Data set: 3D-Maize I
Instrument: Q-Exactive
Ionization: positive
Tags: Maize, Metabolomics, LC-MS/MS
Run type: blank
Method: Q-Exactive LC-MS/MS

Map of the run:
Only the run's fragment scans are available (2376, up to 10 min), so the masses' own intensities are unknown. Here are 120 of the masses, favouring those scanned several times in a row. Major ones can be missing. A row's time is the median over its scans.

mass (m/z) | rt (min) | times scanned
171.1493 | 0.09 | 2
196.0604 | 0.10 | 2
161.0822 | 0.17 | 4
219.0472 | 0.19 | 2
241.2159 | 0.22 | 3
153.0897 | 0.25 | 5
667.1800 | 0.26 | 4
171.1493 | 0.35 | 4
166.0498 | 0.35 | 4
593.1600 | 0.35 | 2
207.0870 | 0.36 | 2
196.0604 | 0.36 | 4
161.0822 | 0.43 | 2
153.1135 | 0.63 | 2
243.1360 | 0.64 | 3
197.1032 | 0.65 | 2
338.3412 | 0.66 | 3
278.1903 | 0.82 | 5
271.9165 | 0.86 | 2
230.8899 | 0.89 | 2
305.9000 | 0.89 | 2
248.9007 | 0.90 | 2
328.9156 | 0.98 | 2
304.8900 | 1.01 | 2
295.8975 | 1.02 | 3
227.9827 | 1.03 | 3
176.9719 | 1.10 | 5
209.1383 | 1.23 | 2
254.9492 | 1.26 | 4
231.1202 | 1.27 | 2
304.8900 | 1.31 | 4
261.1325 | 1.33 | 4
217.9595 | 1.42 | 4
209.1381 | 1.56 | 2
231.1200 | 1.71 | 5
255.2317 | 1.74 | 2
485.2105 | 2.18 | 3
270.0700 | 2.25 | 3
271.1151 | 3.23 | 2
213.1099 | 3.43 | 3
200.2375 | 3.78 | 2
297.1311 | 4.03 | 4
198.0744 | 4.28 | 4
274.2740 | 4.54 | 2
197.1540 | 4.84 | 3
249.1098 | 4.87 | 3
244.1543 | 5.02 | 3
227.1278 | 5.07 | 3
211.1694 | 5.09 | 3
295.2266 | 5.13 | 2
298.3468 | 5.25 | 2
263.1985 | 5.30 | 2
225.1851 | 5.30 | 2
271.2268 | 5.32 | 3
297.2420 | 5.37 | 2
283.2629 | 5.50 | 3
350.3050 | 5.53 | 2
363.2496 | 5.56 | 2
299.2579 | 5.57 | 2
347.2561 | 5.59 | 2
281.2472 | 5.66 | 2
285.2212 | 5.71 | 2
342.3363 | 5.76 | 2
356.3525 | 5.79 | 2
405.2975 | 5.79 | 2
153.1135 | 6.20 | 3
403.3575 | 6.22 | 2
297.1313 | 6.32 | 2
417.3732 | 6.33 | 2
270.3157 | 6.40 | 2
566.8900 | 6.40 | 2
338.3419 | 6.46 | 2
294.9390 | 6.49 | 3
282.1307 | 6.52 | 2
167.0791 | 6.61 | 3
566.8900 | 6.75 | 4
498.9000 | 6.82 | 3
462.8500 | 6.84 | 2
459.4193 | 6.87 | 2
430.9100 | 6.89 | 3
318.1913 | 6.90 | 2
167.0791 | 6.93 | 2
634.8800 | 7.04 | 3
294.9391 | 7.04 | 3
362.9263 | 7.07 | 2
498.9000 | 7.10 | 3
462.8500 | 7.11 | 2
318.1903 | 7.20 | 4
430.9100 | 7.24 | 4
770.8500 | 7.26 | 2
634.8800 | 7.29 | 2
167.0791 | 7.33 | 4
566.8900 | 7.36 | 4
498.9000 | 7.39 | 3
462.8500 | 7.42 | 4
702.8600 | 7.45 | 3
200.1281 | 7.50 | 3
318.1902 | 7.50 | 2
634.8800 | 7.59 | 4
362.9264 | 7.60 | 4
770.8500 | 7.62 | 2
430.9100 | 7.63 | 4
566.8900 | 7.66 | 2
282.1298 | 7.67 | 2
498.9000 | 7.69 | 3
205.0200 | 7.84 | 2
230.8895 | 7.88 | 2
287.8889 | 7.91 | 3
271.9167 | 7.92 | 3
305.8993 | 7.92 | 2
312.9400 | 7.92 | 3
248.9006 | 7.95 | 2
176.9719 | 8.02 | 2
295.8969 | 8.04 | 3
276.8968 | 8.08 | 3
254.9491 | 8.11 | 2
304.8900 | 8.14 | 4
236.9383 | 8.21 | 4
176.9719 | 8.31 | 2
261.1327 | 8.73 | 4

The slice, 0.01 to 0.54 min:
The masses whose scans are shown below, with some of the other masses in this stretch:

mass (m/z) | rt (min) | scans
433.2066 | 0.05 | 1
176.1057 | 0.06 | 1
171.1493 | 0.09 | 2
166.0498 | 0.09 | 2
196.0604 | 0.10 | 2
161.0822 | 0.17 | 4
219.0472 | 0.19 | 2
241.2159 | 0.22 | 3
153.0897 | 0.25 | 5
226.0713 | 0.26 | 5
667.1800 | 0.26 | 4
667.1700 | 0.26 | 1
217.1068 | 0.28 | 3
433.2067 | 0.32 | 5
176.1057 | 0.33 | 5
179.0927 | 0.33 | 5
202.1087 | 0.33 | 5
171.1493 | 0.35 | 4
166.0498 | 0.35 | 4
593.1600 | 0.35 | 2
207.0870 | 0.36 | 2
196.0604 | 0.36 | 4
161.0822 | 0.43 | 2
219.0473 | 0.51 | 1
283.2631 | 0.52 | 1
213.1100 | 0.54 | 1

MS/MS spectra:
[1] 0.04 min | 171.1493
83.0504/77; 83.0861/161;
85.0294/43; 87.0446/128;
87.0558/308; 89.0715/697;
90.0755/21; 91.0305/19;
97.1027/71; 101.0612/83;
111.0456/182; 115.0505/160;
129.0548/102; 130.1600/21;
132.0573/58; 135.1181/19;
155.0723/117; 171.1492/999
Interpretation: Assigned ions: 89.0715 C3H9N2O+, 87.0558 C3H7N2O+. Ion formula probably C9H19N2O+.
Candidates for C9H18N2O [M+H]+, with the chance of each:
- 2-amino-N-cyclohexylpropanamide, CC(N)C(=O)NC1CCCCC1 8%
- 3-Cyclohexyl-1,1-dimethylurea, CN(C)C(=O)NC1CCCCC1 6%
- other 86%

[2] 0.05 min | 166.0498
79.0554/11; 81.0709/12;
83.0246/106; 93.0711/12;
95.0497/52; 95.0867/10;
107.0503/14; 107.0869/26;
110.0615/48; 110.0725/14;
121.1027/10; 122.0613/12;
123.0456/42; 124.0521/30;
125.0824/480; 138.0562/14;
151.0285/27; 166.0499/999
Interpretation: Fragments: 123.0456 C7H7O2+, 110.0615 C6H8NO+, 95.0497 C6H7O+. Ion formula probably C8H8NO3+.

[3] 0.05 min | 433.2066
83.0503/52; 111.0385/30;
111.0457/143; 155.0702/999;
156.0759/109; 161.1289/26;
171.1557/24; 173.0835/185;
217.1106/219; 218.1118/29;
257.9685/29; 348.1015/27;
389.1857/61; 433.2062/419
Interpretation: Tentatively Lactone G (AA-DEG), O=C1CCCCC(=O)OCCOCCO1 (C10H16O5, [2M+H]+). Another ion of the same compound would help confirm this.

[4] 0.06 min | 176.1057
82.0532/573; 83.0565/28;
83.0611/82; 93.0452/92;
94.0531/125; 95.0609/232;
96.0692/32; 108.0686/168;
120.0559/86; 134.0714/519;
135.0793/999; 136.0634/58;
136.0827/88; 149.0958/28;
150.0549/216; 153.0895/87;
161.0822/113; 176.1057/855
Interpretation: Small ions: 134.0714 C7H8N3+, 120.0559 C6H6N3+.

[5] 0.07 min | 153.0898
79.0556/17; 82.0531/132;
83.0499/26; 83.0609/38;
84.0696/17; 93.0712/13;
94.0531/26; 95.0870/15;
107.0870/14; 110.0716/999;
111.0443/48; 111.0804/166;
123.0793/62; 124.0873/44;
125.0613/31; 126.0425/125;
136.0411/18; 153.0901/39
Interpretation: Precursor loses C2H2O to 111.0804. Small ions: 110.0716 C5H8N3+. Often a marker: 110.0716 (histidine immonium); isomers are possible.

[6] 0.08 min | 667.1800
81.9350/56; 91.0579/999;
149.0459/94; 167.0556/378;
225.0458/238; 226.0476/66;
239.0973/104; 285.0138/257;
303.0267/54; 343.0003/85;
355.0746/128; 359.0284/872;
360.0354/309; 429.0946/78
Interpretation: Likely siloxane background ion.

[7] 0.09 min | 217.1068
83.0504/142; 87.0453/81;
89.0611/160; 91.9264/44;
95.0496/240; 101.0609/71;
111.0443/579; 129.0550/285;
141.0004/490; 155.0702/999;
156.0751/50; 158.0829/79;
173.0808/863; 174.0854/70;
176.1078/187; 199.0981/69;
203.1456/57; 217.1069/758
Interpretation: Assigned product ions: 173.0808 C8H13O4+, 155.0702 C8H11O3+, 129.0550 C6H9O3+, 111.0443 C6H7O2+. [M+H]+ of C10H16O5; a weak lead is Lactone G (AA-DEG), O=C1CCCCC(=O)OCCOCCO1 or something close to it.
Candidates for C10H16O5 [M+H]+, with the chance of each:
- Lactone G (AA-DEG), O=C1CCCCC(=O)OCCOCCO1 35%
- other 65%

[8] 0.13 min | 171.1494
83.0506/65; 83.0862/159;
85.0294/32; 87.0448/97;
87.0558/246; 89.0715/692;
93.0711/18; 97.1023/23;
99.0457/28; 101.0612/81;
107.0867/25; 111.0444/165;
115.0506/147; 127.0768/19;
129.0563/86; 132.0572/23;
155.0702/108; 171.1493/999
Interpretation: Ion formula probably C9H19N2O+.
Candidates for C9H18N2O [M+H]+, with the chance of each:
- 2-amino-N-cyclohexylpropanamide, CC(N)C(=O)NC1CCCCC1 8%
- 3-Cyclohexyl-1,1-dimethylurea, CN(C)C(=O)NC1CCCCC1 6%
- other 86%

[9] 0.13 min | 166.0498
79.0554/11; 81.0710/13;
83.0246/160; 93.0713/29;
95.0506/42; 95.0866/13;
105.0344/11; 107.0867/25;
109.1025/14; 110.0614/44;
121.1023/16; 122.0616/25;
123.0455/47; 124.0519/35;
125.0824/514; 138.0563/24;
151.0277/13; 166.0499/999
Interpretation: Assigned ions: 138.0563 C7H8NO2+, 123.0455 C7H7O2+, 110.0614 C6H8NO+. Ion formula probably C8H8NO3+.

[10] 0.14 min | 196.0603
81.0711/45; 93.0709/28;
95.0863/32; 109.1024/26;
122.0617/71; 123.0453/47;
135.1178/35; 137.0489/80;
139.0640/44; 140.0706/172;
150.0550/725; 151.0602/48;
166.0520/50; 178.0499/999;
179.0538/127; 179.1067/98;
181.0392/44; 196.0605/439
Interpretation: Precursor loses H2O to 178.0499, CH2O2 to 150.0550. Tentatively 2-Hydroxy-7-methoxy-2H-1,4-benzoxazin-3(4H)-one, COc1ccc2c(c1)OC(O)C(=O)N2 (C9H9NO4, [M+H]+).
Candidates for C9H9NO4 [M+H]+, with the chance of each:
- 2-Hydroxy-7-methoxy-2H-1,4-benzoxazin-3(4H)-one, COc1ccc2c(c1)OC(O)C(=O)N2 53%
- other 47%

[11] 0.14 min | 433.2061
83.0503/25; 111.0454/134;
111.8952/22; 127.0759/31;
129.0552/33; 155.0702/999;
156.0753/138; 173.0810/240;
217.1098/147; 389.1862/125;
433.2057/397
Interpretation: Fragments: 173.0810 C8H13O4+, 155.0702 C8H11O3+, 111.0454 C6H7O2+. Tentatively 1,4,7,14,17,20-hexaoxacyclohexacosane-8,13,21,26-tetrone, O=C1CCCCC(=O)OCCOCCOC(=O)CCCCC(=O)OCCOCCO1 (C20H32O10, [M+H]+). Likely class: Carboxylic acids and derivatives.
Candidates for C20H32O10 [M+H]+, with the chance of each:
- 1,4,7,14,17,20-hexaoxacyclohexacosane-8,13,21,26-tetrone, O=C1CCCCC(=O)OCCOCCOC(=O)CCCCC(=O)OCCOCCO1 66%
- other 34%

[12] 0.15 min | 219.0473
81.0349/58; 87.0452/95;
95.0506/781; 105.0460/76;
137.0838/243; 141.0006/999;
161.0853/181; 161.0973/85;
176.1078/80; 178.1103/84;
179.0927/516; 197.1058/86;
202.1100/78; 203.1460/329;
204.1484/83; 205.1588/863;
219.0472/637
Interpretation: Precursor loses C6H6 to 141.0006. Fragment formulas: 141.0006 C6H5O2S+, 87.0452 C4H7O2+. [M+H]+ of C12H10O2S, probably Diphenylsulfone, O=S(=O)(c1ccccc1)c1ccccc1.

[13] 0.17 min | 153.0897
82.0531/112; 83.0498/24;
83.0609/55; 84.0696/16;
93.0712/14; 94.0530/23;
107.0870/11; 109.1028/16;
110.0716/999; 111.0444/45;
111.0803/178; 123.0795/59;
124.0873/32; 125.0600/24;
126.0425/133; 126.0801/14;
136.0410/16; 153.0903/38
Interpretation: Precursor loses C2H2O to 111.0803. Small ions: 110.0716 C5H8N3+, 83.0609 C4H7N2+. Often a marker: 110.0716 (histidine immonium); isomers are possible.

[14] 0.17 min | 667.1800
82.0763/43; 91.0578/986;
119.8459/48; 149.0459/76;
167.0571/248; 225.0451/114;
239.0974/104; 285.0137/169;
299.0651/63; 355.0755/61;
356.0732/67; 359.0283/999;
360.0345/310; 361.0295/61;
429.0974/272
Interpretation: Likely siloxane background ion.

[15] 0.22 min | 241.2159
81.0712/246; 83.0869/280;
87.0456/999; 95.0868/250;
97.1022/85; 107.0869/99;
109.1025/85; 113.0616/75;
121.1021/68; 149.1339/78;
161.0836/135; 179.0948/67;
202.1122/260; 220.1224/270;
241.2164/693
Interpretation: Assigned ions: 95.0868 C7H11+, 83.0869 C6H11+, 81.0712 C6H9+. Ion C15H29O2+, likely [M+H]+ of C15H28O2; structure open.

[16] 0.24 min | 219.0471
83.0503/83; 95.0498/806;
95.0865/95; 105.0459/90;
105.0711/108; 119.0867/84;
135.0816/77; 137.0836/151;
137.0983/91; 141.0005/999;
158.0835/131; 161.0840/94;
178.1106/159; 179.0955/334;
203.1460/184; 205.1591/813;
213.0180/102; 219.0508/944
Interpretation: Precursor loses C6H6 to 141.0005. Fragments: 141.0005 C6H5O2S+, 95.0498 C6H7O+. [M+H]+ of C12H10O2S, probably Diphenylsulfone, O=S(=O)(c1ccccc1)c1ccccc1. Likely class: Benzene and substituted derivatives.
Candidates for C12H10O2S [M+H]+, with the chance of each:
- Diphenylsulfone, O=S(=O)(c1ccccc1)c1ccccc1 88%
- other 12%

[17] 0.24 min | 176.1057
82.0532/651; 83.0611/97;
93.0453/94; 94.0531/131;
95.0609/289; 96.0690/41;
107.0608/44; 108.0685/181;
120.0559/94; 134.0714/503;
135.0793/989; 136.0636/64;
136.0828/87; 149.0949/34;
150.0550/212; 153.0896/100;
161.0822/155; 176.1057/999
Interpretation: Small ions: 134.0714 C7H8N3+, 120.0559 C6H6N3+.

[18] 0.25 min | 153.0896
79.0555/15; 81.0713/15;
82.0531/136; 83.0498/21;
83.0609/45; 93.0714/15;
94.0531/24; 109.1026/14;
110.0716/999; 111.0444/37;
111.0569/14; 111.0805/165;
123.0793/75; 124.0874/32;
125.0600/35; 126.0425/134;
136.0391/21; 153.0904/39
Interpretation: Precursor loses C2H2O to 111.0805. Small ions: 110.0716 C5H8N3+. Often a marker: 110.0716 (histidine immonium); isomers are possible.

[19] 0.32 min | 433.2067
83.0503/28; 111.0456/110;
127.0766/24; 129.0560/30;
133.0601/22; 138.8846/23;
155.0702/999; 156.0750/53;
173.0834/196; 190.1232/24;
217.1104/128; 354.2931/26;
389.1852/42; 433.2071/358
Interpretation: Tentatively Lactone G (AA-DEG), O=C1CCCCC(=O)OCCOCCO1 (C10H16O5, [2M+H]+). Another ion of the same compound would help confirm this.

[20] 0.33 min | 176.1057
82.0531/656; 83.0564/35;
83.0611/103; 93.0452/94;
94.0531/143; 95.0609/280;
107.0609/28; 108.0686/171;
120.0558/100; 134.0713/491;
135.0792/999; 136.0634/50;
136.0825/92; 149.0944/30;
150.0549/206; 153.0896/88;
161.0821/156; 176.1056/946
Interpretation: Small ions: 134.0713 C7H8N3+, 120.0558 C6H6N3+.

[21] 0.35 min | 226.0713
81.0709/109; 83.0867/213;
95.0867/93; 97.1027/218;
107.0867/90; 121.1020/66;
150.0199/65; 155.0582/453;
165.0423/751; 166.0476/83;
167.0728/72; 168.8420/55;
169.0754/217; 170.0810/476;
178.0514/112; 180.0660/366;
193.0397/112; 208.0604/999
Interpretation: Precursor loses CH2O2 to 180.0660. Assigned product ions: 180.0660 C9H10NO3+, 178.0514 C9H8NO3+, 170.0810 C8H12NO3+. Ion C10H12NO5+, likely [M+H]+ of C10H11NO5; structure open.
Candidates for C10H11NO5 [M+H]+, with the chance of each:
- HM2BOA, COc1ccc2c(c1OC)OC(O)C(=O)N2 24%
- 4-hydroxy-7,8-dimethoxy-1,4-benzoxazin-3-one, COc1ccc2c(c1OC)OCC(=O)N2O 6%
- COc1cc(O)c(NC(=O)C=O)c(OC)c1 (in silico) 5%
- other 65%

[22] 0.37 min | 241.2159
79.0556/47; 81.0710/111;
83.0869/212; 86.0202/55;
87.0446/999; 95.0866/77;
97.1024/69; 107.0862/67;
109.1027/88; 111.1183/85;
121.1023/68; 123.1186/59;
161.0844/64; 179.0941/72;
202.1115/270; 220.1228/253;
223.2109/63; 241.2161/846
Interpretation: Assigned product ions: 87.0446 C4H7O2+, 83.0869 C6H11+, 81.0710 C6H9+. Ion C15H29O2+, likely [M+H]+ of C15H28O2; structure open.

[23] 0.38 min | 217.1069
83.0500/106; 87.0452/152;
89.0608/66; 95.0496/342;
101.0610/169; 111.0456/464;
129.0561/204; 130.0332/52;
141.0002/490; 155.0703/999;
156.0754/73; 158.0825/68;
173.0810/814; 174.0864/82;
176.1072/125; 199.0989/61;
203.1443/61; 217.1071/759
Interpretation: Ion formula probably C9H14N4NaO+. This scan alone may not settle the call.

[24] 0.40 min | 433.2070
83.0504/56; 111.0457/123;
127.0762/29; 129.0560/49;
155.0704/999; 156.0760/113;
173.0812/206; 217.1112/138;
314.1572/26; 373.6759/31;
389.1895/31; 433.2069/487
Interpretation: Assigned ions: 173.0812 C8H13O4+, 155.0704 C8H11O3+, 129.0560 C6H9O3+, 83.0504 C5H7O+. Tentatively 1,4,7,14,17,20-hexaoxacyclohexacosane-8,13,21,26-tetrone, O=C1CCCCC(=O)OCCOCCOC(=O)CCCCC(=O)OCCOCCO1 (C20H32O10, [M+H]+). Likely class: Carboxylic acids and derivatives.
Candidates for C20H32O10 [M+H]+, with the chance of each:
- 1,4,7,14,17,20-hexaoxacyclohexacosane-8,13,21,26-tetrone, O=C1CCCCC(=O)OCCOCCOC(=O)CCCCC(=O)OCCOCCO1 65%
- other 35%

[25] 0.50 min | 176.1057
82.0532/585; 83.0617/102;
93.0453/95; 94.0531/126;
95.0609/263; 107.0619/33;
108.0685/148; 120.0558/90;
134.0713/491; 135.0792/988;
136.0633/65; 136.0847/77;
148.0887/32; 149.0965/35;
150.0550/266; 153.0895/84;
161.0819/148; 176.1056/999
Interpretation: Small ions: 134.0713 C7H8N3+, 120.0558 C6H6N3+.

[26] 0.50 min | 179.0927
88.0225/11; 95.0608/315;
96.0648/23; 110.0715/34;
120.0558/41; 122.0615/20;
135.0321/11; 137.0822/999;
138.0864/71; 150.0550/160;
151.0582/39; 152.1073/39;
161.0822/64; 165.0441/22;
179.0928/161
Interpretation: Assigned product ions: 161.0822 C8H9N4+, 137.0822 C6H9N4+, 120.0558 C6H6N3+, 95.0608 C5H7N2+. Ion formula probably C8H11N4O+.

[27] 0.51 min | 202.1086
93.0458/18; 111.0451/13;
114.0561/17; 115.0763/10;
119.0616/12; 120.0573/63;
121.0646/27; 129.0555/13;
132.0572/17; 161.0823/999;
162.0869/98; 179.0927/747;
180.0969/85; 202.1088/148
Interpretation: Composition C10H12N5+; not identified further.

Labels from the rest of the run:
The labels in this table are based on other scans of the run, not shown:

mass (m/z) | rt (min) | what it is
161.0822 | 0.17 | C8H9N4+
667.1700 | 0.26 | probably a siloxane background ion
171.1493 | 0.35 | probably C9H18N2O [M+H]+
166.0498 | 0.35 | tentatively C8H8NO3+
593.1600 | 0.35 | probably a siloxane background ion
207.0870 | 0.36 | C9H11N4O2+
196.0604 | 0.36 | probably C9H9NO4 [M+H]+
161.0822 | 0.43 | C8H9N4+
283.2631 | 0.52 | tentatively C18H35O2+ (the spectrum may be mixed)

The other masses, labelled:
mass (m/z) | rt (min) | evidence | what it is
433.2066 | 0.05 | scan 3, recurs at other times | tentatively Lactone G (AA-DEG), C10H16O5 [2M+H]+, usually a lab contaminant (perhaps background, or a peak's tail)
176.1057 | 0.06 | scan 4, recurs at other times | unknown (perhaps background, or a peak's tail)
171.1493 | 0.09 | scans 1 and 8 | tentatively C9H19N2O+
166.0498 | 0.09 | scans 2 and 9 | tentatively C8H8NO3+
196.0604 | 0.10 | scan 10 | tentatively 2-Hydroxy-7-methoxy-2H-1,4-benzoxazin-3(4H)-one, C9H9NO4 [M+H]+
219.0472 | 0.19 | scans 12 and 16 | likely Diphenylsulfone, C12H10O2S [M+H]+, usually a lab contaminant
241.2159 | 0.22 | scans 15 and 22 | probably C15H28O2 [M+H]+
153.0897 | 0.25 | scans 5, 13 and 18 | unknown
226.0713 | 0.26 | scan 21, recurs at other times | probably C10H11NO5 [M+H]+ (perhaps background, or a peak's tail)
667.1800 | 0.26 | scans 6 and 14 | probably a siloxane background ion
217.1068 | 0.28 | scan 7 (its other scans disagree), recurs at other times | tentatively Lactone G (AA-DEG) or an isomer, C10H16O5 [M+H]+, usually a lab contaminant (perhaps background, or a peak's tail)
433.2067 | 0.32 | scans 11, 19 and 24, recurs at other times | tentatively 1,4,7,14,17,20-hexaoxacyclohexacosane-8,13,21,26-tetrone, C20H32O10 [M+H]+, usually a lab contaminant (perhaps background, or a peak's tail)
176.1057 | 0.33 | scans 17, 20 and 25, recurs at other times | unknown (perhaps background, or a peak's tail)
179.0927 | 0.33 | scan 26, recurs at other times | tentatively C8H11N4O+ (perhaps background, or a peak's tail)
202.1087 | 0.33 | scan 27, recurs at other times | C10H12N5+ (perhaps background, or a peak's tail)
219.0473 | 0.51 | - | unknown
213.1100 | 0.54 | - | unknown